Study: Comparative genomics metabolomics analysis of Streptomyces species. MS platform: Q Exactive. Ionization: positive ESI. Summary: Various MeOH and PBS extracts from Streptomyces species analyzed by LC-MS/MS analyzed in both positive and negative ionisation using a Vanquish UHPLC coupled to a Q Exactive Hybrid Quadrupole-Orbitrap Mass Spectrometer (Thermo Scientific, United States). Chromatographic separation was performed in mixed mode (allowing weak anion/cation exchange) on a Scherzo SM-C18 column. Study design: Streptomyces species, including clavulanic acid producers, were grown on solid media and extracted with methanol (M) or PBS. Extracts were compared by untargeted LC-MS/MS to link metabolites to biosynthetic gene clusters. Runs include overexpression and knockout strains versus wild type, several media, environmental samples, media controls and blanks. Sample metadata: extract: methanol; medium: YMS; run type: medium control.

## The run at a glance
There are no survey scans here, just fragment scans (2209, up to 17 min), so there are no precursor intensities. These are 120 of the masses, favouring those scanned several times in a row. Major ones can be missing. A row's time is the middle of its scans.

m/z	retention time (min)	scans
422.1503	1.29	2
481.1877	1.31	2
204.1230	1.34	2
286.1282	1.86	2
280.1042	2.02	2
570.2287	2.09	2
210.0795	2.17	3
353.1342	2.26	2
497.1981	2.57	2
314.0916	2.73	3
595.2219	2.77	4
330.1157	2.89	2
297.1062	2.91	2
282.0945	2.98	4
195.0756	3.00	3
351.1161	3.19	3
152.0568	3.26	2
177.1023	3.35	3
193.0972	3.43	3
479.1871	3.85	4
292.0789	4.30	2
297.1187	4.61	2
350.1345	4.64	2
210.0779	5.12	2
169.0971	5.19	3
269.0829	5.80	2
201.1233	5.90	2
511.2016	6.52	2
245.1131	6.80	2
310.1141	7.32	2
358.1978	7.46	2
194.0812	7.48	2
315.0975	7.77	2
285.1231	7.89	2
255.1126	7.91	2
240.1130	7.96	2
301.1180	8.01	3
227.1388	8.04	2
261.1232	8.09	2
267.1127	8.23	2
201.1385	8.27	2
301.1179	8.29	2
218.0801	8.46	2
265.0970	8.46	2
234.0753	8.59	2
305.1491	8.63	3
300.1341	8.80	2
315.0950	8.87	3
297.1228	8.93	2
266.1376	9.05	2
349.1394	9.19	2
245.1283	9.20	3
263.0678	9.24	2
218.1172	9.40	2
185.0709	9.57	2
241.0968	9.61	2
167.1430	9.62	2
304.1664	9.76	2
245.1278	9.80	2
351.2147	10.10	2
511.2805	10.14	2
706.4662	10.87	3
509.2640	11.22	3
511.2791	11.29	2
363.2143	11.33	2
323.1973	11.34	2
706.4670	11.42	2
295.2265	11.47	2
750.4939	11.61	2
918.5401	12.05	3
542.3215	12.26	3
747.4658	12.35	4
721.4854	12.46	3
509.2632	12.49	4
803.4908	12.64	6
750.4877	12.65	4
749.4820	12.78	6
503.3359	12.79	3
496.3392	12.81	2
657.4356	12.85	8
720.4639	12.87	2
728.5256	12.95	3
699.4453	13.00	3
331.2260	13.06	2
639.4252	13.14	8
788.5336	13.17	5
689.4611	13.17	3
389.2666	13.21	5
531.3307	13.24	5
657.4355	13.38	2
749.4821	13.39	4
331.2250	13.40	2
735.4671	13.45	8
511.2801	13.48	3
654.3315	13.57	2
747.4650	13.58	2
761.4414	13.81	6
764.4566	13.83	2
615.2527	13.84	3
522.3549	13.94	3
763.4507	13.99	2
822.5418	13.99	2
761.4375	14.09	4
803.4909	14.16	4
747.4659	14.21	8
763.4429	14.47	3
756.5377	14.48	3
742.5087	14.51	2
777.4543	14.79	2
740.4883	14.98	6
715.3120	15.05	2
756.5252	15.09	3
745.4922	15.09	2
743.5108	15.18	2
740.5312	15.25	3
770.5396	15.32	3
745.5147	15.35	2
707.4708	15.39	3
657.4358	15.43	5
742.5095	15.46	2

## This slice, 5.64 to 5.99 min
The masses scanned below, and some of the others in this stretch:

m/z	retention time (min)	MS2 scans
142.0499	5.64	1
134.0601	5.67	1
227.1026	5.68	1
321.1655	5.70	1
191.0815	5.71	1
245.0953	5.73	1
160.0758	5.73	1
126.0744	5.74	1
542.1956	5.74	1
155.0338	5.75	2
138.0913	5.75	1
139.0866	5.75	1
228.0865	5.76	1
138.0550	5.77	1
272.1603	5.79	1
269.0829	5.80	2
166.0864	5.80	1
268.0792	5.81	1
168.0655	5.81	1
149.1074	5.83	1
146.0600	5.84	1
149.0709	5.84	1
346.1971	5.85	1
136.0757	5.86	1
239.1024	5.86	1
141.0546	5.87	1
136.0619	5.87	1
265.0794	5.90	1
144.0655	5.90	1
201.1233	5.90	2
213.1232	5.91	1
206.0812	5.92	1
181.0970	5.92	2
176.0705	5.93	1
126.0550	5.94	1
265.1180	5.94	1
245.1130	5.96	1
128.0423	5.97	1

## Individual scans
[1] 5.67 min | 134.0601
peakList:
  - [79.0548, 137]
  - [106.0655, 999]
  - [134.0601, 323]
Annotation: Tentatively 2-Oxindole, O=C1Cc2ccccc2N1 (C8H7NO, [M+H]+).
Peaks:
m/z 134.0601 C8H8NO+ precursor
m/z 106.0655 C7H8N+ loss of CO
m/z 79.0548 C6H7+ loss of C2HNO
Structure candidates for C8H7NO [M+H]+, most likely first:
2-Oxindole, O=C1Cc2ccccc2N1 (0.52)
something else (0.48)

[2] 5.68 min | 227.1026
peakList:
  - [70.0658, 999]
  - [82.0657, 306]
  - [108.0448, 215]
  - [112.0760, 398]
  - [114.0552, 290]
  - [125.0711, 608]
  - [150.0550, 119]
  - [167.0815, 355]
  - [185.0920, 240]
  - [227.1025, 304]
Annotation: Composition C10H15N2O4+; not identified further.
Peaks:
m/z 227.1025 C10H15N2O4+ precursor
m/z 185.0920 C8H13N2O3+ loss of C2H2O
m/z 167.0815 C8H11N2O2+ loss of C2H4O2
m/z 150.0550 C8H8NO2+ loss of C2H7NO2
m/z 125.0711 C6H9N2O+ loss of C4H6O3
m/z 114.0552 C5H8NO2+ loss of C5H7NO2
m/z 112.0760 C6H10NO+ loss of C4H5NO3
m/z 108.0448 C6H6NO+ loss of C4H9NO3
m/z 82.0657 C5H8N+ loss of C5H7NO4
m/z 70.0658 C4H8N+ loss of C6H7NO4

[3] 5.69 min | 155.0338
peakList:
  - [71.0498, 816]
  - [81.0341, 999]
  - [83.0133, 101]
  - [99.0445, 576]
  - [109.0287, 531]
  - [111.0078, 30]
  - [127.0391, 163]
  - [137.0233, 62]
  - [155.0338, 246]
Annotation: Putatively patulin (C7H6O4, [M+H]+): O=C1C=C2C(=CCOC2O)O1.
Peaks:
m/z 155.0338 C7H7O4+ precursor
m/z 137.0233 C7H5O3+ loss of H2O
m/z 127.0391 C6H7O3+ loss of CO
m/z 111.0078 C5H3O3+ loss of C2H4O
m/z 109.0287 C6H5O2+ loss of CH2O2
m/z 99.0445 C5H7O2+ loss of C2O2
m/z 83.0133 C4H3O2+ loss of C3H4O2
m/z 81.0341 C5H5O+ loss of C2H2O3
m/z 71.0498 C4H7O+ loss of C3O3

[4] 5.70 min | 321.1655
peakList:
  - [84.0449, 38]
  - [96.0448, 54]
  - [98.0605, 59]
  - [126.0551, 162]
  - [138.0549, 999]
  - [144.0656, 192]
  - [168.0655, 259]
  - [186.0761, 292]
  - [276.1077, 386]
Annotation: Composition C13H25N2O7+; not identified further.
Peaks:
m/z 276.1077 C11H18NO7+ loss of C2H7N
m/z 186.0761 C8H12NO4+ loss of C5H13NO3
m/z 168.0655 C8H10NO3+
m/z 144.0656 C6H10NO3+ loss of C7H15NO4
m/z 138.0549 C7H8NO2+
m/z 126.0551 C6H8NO2+ loss of C7H17NO5
m/z 98.0605 C5H8NO+
m/z 96.0448 C5H6NO+

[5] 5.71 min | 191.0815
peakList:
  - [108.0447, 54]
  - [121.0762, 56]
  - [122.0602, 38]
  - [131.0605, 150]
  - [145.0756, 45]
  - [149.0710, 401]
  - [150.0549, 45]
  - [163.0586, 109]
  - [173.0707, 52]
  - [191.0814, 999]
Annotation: Composition C10H11N2O2+; not identified further.
Peaks:
m/z 191.0814 C10H11N2O2+ precursor
m/z 173.0707 C10H9N2O+ loss of H2O
m/z 150.0549 C8H8NO2+ loss of C2H3N
m/z 149.0710 C8H9N2O+ loss of C2H2O
m/z 145.0756 C9H9N2+ loss of CH2O2
m/z 131.0605 C8H7N2+ loss of C2H4O2
m/z 122.0602 C7H8NO+ loss of C3H3NO
m/z 121.0762 C7H9N2+ loss of C3H2O2
m/z 108.0447 C6H6NO+ loss of C4H5NO

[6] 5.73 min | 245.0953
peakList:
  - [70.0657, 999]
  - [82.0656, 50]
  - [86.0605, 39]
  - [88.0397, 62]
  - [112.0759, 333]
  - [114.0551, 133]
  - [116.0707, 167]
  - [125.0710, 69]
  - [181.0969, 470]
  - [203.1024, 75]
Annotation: Best ion formula, uncertain: C10H17N2O3S+.
Peaks:
m/z 181.0969 C9H13N2O2+ loss of CH4OS
m/z 125.0710 C6H9N2O+ loss of C4H8O2S
m/z 116.0707 C5H10NO2+ loss of C5H7NOS
m/z 114.0551 C5H8NO2+ loss of C5H9NOS
m/z 112.0759 C6H10NO+ loss of C4H7NO2S
m/z 88.0397 C3H6NO2+ loss of C7H11NOS
m/z 82.0656 C5H8N+ loss of C5H9NO3S
m/z 70.0657 C4H8N+ loss of C6H9NO3S
Structure candidates for C10H16N2O3S [M+H]+, most likely first:
Cyclo(L-Pro-OMet), C[S+]([O-])CCC1NC(=O)C2CCCN2C1=O (0.11)
something else (0.89)

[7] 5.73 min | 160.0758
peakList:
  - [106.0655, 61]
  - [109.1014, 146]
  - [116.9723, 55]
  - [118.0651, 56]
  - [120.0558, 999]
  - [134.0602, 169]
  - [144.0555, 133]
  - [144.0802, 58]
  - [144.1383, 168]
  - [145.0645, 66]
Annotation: Composition C10H10NO+; not identified further. This scan alone may not settle the call.

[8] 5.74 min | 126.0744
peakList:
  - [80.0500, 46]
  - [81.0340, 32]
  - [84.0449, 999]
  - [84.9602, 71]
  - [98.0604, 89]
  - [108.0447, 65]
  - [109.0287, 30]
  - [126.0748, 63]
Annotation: No confident formula. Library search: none.

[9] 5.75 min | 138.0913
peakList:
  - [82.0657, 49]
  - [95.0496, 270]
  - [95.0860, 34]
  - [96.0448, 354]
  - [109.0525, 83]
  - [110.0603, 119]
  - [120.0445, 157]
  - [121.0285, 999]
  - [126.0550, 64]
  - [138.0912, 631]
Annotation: Composition C8H12NO+; not identified further.

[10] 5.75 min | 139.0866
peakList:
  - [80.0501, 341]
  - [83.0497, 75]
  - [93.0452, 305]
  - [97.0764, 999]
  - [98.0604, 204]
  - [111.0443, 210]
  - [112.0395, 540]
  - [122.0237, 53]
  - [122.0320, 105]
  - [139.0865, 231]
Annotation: Likely formula C7H10N2O ([M+H]+, ion C7H11N2O+).
Peaks:
m/z 139.0865 C7H11N2O+ precursor
m/z 98.0604 C5H8NO+ loss of C2H3N
m/z 97.0764 C5H9N2+ loss of C2H2O
m/z 93.0452 C5H5N2+ loss of C2H6O
m/z 83.0497 C5H7O+ loss of C2H4N2
m/z 80.0501 C5H6N+ loss of C2H5NO

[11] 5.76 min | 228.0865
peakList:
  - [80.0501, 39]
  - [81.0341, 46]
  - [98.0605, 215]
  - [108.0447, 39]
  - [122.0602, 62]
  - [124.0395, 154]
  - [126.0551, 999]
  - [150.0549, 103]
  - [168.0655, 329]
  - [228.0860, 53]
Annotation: Composition C10H14NO5+; not identified further.
Peaks:
m/z 228.0860 C10H14NO5+ precursor
m/z 168.0655 C8H10NO3+ loss of C2H4O2
m/z 150.0549 C8H8NO2+ loss of C2H6O3
m/z 126.0551 C6H8NO2+ loss of C4H6O3
m/z 124.0395 C6H6NO2+ loss of C4H8O3
m/z 122.0602 C7H8NO+ loss of C3H6O4
m/z 98.0605 C5H8NO+ loss of C5H6O4
m/z 81.0341 C5H5O+ loss of C5H9NO4

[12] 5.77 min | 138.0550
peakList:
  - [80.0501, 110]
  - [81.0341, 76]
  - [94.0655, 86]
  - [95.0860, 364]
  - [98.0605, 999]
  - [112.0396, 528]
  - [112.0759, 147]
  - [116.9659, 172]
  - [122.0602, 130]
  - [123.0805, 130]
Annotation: Composition C7H8NO2+; not identified further. This scan alone may not settle the call.
Peaks:
m/z 112.0396 C5H6NO2+ loss of C2H2
m/z 94.0655 C6H8N+ loss of CO2
m/z 81.0341 C5H5O+ loss of C2H3NO
m/z 80.0501 C5H6N+ loss of C2H2O2

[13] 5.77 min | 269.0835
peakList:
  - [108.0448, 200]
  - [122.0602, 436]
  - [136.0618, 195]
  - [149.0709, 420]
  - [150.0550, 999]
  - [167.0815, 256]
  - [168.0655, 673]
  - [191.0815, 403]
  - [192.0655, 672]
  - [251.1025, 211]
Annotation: Likely calcium adduct ion: CaC13H15N3O+.

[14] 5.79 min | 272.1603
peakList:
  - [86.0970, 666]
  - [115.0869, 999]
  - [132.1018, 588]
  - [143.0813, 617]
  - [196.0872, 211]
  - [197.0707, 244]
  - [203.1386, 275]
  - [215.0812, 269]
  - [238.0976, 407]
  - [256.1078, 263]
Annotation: Best ion formula, uncertain: C12H22N3O4+.
Peaks:
m/z 203.1386 C9H19N2O3+ loss of C3H3NO
m/z 143.0813 C6H11N2O2+ loss of C6H11NO2
m/z 132.1018 C6H14NO2+ loss of C6H8N2O2
m/z 115.0869 C5H11N2O+ loss of C7H11NO3
m/z 86.0970 C5H12N+ loss of C7H10N2O4

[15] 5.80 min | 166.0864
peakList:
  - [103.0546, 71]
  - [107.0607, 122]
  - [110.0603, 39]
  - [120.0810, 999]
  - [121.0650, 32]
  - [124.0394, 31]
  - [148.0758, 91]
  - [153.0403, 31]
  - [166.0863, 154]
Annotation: Level 3: C9H11NO2 | [M+H]+ | Phenylalanine or isomer | NC(Cc1ccccc1)C(=O)O.
Peaks:
m/z 166.0863 C9H12NO2+ precursor
m/z 120.0810 C8H10N+ loss of CH2O2
m/z 103.0546 C8H7+ loss of CH5NO2

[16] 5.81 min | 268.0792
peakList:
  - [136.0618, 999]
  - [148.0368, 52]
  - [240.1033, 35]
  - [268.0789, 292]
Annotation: Best ion formula, uncertain: C10H15NNaO6+. This ion alone may not settle the call.

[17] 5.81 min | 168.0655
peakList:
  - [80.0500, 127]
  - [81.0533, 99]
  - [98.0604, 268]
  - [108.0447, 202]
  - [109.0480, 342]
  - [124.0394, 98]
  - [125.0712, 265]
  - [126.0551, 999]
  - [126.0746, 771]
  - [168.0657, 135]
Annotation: Likely formula C8H9NO3 ([M+H]+, ion C8H10NO3+).
Peaks:
m/z 168.0657 C8H10NO3+ precursor
m/z 126.0551 C6H8NO2+ loss of C2H2O
m/z 124.0394 C6H6NO2+ loss of C2H4O
m/z 108.0447 C6H6NO+ loss of C2H4O2
m/z 98.0604 C5H8NO+ loss of C3H2O2
m/z 80.0500 C5H6N+ loss of C3H4O3

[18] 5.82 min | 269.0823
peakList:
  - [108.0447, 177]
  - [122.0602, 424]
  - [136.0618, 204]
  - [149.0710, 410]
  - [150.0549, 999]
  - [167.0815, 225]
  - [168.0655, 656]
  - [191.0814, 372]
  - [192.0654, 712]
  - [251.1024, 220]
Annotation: Likely calcium adduct ion: CaC13H15N3O+.

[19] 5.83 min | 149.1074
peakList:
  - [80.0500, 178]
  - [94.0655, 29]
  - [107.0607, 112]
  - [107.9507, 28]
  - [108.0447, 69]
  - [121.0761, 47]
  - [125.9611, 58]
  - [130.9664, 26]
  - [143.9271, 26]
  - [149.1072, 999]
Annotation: Likely formula C9H12N2 ([M+H]+, ion C9H13N2+).
Peaks:
m/z 149.1072 C9H13N2+ precursor
m/z 121.0761 C7H9N2+ loss of C2H4
m/z 107.0607 C6H7N2+ loss of C3H6
m/z 94.0655 C6H8N+ loss of C3H5N
m/z 80.0500 C5H6N+ loss of C4H7N

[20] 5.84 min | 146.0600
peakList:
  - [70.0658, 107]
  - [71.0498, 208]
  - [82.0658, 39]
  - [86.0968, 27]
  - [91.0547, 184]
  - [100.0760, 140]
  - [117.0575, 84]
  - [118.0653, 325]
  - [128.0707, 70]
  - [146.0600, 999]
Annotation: Composition C9H8NO+; not identified further.
Peaks:
m/z 146.0600 C9H8NO+ precursor
m/z 118.0653 C8H8N+ loss of CO
m/z 117.0575 C8H7N+•
m/z 91.0547 C7H7+ loss of C2HNO

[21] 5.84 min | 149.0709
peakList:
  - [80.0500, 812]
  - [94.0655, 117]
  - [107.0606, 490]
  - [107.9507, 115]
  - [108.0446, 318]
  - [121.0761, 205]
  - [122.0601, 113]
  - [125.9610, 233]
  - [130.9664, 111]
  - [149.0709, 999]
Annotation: Composition C8H9N2O+; not identified further.
Peaks:
m/z 149.0709 C8H9N2O+ precursor
m/z 122.0601 C7H8NO+ loss of HCN
m/z 121.0761 C7H9N2+ loss of CO
m/z 108.0446 C6H6NO+ loss of C2H3N
m/z 107.0606 C6H7N2+ loss of C2H2O
m/z 94.0655 C6H8N+ loss of C2HNO
m/z 80.0500 C5H6N+ loss of C3H3NO

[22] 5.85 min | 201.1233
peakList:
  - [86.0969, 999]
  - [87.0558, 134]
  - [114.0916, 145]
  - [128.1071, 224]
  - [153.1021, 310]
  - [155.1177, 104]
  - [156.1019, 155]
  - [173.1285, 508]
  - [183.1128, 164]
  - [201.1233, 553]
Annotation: Likely formula C9H16N2O3 ([M+H]+, ion C9H17N2O3+).
Peaks:
m/z 201.1233 C9H17N2O3+ precursor
m/z 183.1128 C9H15N2O2+ loss of H2O
m/z 173.1285 C8H17N2O2+ loss of CO
m/z 156.1019 C8H14NO2+ loss of CH3NO
m/z 155.1177 C8H15N2O+ loss of CH2O2
m/z 153.1021 C8H13N2O+ loss of CH4O2
m/z 128.1071 C7H14NO+ loss of C2H3NO2
m/z 114.0916 C6H12NO+ loss of C3H5NO2
m/z 87.0558 C3H7N2O+ loss of C6H10O2
m/z 86.0969 C5H12N+ loss of C4H5NO3

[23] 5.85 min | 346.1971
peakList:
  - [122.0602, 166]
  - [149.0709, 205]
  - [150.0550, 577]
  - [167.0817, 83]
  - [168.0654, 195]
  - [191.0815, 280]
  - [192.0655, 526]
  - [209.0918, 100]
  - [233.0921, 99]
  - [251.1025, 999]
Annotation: Small ions: 168.0654 C8H10NO3+, 167.0817 C8H11N2O2+, 122.0602 C7H8NO+. No confident formula. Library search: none.

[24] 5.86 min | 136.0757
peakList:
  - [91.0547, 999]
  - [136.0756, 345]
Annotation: Composition C8H10NO+; not identified further.
Peaks:
m/z 136.0756 C8H10NO+ precursor
m/z 91.0547 C7H7+ loss of CH3NO

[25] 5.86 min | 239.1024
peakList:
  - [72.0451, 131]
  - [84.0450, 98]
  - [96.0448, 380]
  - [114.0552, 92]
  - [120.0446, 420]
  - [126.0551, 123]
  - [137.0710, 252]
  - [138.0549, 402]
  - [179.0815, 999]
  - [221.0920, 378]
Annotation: Composition C11H15N2O4+; not identified further.
Peaks:
m/z 221.0920 C11H13N2O3+ loss of H2O
m/z 179.0815 C9H11N2O2+ loss of C2H4O2
m/z 138.0549 C7H8NO2+ loss of C4H7NO2
m/z 137.0710 C7H9N2O+ loss of C4H6O3
m/z 126.0551 C6H8NO2+ loss of C5H7NO2
m/z 120.0446 C7H6NO+ loss of C4H9NO3
m/z 114.0552 C5H8NO2+ loss of C6H7NO2
m/z 96.0448 C5H6NO+ loss of C6H9NO3
m/z 84.0450 C4H6NO+ loss of C7H9NO3
m/z 72.0451 C3H6NO+ loss of C8H9NO3

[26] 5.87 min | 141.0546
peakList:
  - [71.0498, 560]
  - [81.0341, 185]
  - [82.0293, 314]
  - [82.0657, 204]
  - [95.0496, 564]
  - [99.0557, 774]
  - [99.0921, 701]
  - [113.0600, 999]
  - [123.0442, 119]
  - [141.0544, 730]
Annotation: Neutral losses: H2O to 123.0442, CO to 113.0600, CH2O2 to 95.0496, C2H4O2 to 81.0341. Small ions: 123.0442 C7H7O2+, 113.0600 C6H9O2+, 99.0557 C4H7N2O+, 95.0496 C6H7O+, 82.0293 C4H4NO+, 81.0341 C5H5O+. No confident formula. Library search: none.

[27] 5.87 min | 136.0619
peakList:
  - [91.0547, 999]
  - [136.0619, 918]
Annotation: Composition C5H6N5+; not identified further.

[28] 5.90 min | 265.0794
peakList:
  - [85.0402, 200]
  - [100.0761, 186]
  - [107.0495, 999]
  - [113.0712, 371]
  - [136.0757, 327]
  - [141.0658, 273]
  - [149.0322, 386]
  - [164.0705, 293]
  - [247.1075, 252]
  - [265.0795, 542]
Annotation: Likely Thymidine, Cc1cn(C2CC(O)C(CO)O2)c(=O)[nH]c1=O or a close isomer (C10H14N2O5, [M+Na]+).
Peaks:
m/z 265.0795 C10H14N2NaO5+ precursor
m/z 164.0705 C9H10NO2+ loss of CH4NNaO3
m/z 149.0322 C5H6N2NaO2+ loss of C5H8O3
m/z 141.0658 C6H9N2O2+ loss of C4H5NaO3
m/z 136.0757 C8H10NO+ loss of C2H4NNaO4
m/z 113.0712 C5H9N2O+ loss of C5H5NaO4
m/z 107.0495 C7H7O+ loss of C3H7N2NaO4
m/z 100.0761 C5H10NO+ loss of C5H4NNaO4
m/z 85.0402 C3H5N2O+ loss of C7H9NaO4
Structure candidates for C10H14N2O5 [M+Na]+, most likely first:
Thymidine, Cc1cn(C2CC(O)C(CO)O2)c(=O)[nH]c1=O (0.36)
Cc1cn(C2OCC(O)C2CO)c(=O)nc1O (0.03)
something else (0.61)

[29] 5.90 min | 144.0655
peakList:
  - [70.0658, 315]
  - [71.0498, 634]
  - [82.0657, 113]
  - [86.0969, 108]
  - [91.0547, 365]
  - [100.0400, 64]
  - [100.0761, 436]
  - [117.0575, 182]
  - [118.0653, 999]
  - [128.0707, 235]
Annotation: Composition C6H10NO3+; not identified further.

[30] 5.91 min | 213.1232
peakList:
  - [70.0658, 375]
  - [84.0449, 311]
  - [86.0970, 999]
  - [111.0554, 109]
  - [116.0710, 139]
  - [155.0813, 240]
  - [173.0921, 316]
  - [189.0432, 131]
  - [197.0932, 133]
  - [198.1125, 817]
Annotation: Likely formula C10H16N2O3 ([M+H]+, ion C10H17N2O3+).
Peaks:
m/z 197.0932 C9H13N2O3+ loss of CH4
m/z 173.0921 C7H13N2O3+ loss of C3H4
m/z 155.0813 C7H11N2O2+ loss of C3H6O
m/z 116.0710 C5H10NO2+ loss of C5H7NO
m/z 111.0554 C5H7N2O+ loss of C5H10O2
m/z 86.0970 C5H12N+ loss of C5H5NO3
m/z 84.0449 C4H6NO+ loss of C6H11NO2
m/z 70.0658 C4H8N+ loss of C6H9NO3

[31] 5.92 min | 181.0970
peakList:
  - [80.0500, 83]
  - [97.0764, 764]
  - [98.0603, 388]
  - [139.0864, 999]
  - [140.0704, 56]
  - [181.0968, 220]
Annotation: Composition C9H13N2O2+; not identified further.
Peaks:
m/z 181.0968 C9H13N2O2+ precursor
m/z 140.0704 C7H10NO2+ loss of C2H3N
m/z 139.0864 C7H11N2O+ loss of C2H2O
m/z 98.0603 C5H8NO+ loss of C4H5NO
m/z 97.0764 C5H9N2+ loss of C4H4O2
m/z 80.0500 C5H6N+ loss of C4H7NO2

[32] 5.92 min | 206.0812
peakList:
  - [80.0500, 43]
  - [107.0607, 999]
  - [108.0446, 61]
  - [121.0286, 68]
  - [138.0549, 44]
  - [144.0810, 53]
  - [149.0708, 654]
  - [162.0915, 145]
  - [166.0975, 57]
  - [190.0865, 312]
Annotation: Composition C11H12NO3+; not identified further. This scan alone may not settle the call. Much of the strong signal is not assigned to this ion.

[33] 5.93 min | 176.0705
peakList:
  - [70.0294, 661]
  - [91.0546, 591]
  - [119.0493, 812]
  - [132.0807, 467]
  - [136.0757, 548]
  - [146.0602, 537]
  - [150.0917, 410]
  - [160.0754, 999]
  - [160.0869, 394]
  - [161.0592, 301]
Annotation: Composition C10H10NO2+; not identified further.
Peaks:
m/z 146.0602 C9H8NO+ loss of CH2O
m/z 132.0807 C9H10N+ loss of CO2
m/z 119.0493 C8H7O+ loss of C2H3NO
m/z 91.0546 C7H7+ loss of C3H3NO2
m/z 70.0294 C3H4NO+ loss of C7H6O

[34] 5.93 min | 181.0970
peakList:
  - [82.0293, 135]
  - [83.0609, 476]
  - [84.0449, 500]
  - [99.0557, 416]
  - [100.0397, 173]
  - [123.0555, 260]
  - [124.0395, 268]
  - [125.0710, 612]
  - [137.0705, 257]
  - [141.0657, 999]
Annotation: Composition C9H13N2O2+; not identified further.
Peaks:
m/z 141.0657 C6H9N2O2+ loss of C3H4
m/z 137.0705 C7H9N2O+ loss of C2H4O
m/z 125.0710 C6H9N2O+ loss of C3H4O
m/z 124.0395 C6H6NO2+ loss of C3H7N
m/z 123.0555 C6H7N2O+ loss of C3H6O
m/z 100.0397 C4H6NO2+ loss of C5H7N
m/z 99.0557 C4H7N2O+ loss of C5H6O
m/z 84.0449 C4H6NO+ loss of C5H7NO
m/z 83.0609 C4H7N2+ loss of C5H6O2
m/z 82.0293 C4H4NO+ loss of C5H9NO

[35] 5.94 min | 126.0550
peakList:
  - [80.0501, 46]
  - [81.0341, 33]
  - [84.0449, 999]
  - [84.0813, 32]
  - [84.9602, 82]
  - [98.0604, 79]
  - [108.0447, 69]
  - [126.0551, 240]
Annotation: Likely formula C6H7NO2 ([M+H]+, ion C6H8NO2+).
Peaks:
m/z 126.0551 C6H8NO2+ precursor
m/z 108.0447 C6H6NO+ loss of H2O
m/z 98.0604 C5H8NO+ loss of CO
m/z 84.0449 C4H6NO+ loss of C2H2O
m/z 80.0501 C5H6N+ loss of CH2O2
Structure candidates for C6H7NO2 [M+H]+, most likely first:
1-(3-hydroxy-1H-pyrrol-2-yl)ethanone, CC(=O)c1[nH]ccc1O (0.04)
CC(=O)c1cc[nH]c1O (in silico) (0.04)
1-(5-hydroxy-1H-pyrrol-2-yl)ethanone, CC(=O)c1ccc(O)[nH]1 (0.04)
something else (0.88)

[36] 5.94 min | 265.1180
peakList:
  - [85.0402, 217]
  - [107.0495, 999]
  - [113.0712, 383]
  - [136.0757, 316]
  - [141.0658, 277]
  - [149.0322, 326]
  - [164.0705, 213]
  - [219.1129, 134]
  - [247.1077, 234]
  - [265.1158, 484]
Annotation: Likely formula C13H16N2O4 ([M+H]+, ion C13H17N2O4+).
Peaks:
m/z 265.1158 C13H17N2O4+ precursor
m/z 247.1077 C13H15N2O3+ loss of H2O
m/z 219.1129 C12H15N2O2+ loss of CH2O2
m/z 164.0705 C9H10NO2+ loss of C4H7NO2
m/z 141.0658 C6H9N2O2+ loss of C7H8O2
m/z 136.0757 C8H10NO+ loss of C5H7NO3
m/z 113.0712 C5H9N2O+ loss of C8H8O3
m/z 107.0495 C7H7O+ loss of C6H10N2O3
m/z 85.0402 C3H5N2O+ loss of C10H12O3
Structure candidates for C13H16N2O4 [M+H]+, most likely first:
CC(O)C1NC(=O)C(Cc2ccc(O)cc2)NC1=O (0.43)
something else (0.57)

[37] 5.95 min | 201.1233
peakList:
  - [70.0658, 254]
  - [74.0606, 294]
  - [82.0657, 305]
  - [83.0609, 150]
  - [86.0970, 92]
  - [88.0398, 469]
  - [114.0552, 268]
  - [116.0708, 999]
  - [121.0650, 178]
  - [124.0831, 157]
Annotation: Composition C9H17N2O3+; not identified further.
Peaks:
m/z 121.0650 C8H9O+
m/z 116.0708 C5H10NO2+ loss of C4H7NO
m/z 114.0552 C5H8NO2+ loss of C4H9NO
m/z 88.0398 C3H6NO2+ loss of C6H11NO
m/z 86.0970 C5H12N+ loss of C4H5NO3
m/z 83.0609 C4H7N2+ loss of C5H10O3
m/z 82.0657 C5H8N+ loss of C4H9NO3
m/z 74.0606 C3H8NO+ loss of C6H9NO2
m/z 70.0658 C4H8N+ loss of C5H9NO3

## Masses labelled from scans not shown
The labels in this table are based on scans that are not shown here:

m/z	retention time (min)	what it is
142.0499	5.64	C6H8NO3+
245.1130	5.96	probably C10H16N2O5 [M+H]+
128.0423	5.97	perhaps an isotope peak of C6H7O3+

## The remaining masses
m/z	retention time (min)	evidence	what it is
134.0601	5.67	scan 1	tentatively 2-Oxindole, C8H7NO [M+H]+
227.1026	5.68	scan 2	C10H15N2O4+
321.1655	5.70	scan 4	C13H25N2O7+
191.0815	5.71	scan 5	C10H11N2O2+
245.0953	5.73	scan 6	tentatively C10H17N2O3S+
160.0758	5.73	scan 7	probably C10H10NO+
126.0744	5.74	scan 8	unknown
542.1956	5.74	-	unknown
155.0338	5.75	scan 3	putatively patulin, C7H6O4 [M+H]+
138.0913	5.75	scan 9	probably C8H12NO+
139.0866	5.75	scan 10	probably C7H10N2O [M+H]+
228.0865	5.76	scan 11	C10H14NO5+
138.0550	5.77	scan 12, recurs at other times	probably C7H8NO2+ (perhaps background, or a peak's tail)
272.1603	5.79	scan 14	tentatively C12H22N3O4+
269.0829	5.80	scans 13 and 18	probably a calcium adduct ion
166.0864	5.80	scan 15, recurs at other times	tentatively Phenylalanine or an isomer, C9H11NO2 [M+H]+ (perhaps background, or a peak's tail)
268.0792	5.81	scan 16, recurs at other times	tentatively C10H15NNaO6+ (perhaps background, or a peak's tail)
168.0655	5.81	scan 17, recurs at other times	probably C8H9NO3 [M+H]+ (perhaps background, or a peak's tail)
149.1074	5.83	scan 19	probably C9H12N2 [M+H]+
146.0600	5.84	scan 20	C9H8NO+
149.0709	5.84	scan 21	C8H9N2O+
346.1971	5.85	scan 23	unknown
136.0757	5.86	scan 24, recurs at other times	C8H10NO+ (perhaps background, or a peak's tail)
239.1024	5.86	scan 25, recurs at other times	C11H15N2O4+ (perhaps background, or a peak's tail)
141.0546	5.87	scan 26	unknown
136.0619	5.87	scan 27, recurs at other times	probably C5H6N5+ (perhaps background, or a peak's tail)
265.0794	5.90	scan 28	likely Thymidine or an isomer, C10H14N2O5 [M+Na]+
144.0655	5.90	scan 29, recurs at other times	probably C6H10NO3+ (perhaps background, or a peak's tail)
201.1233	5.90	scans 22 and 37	probably C9H16N2O3 [M+H]+
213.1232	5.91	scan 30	probably C10H16N2O3 [M+H]+
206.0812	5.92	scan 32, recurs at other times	probably C11H12NO3+ (the spectrum may be mixed) (perhaps background, or a peak's tail)
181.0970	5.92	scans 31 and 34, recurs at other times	C9H13N2O2+ (perhaps background, or a peak's tail)
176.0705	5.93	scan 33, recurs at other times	C10H10NO2+ (perhaps background, or a peak's tail)
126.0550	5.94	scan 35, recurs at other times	probably C6H7NO2 [M+H]+ (perhaps background, or a peak's tail)
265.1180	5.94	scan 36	probably C13H16N2O4 [M+H]+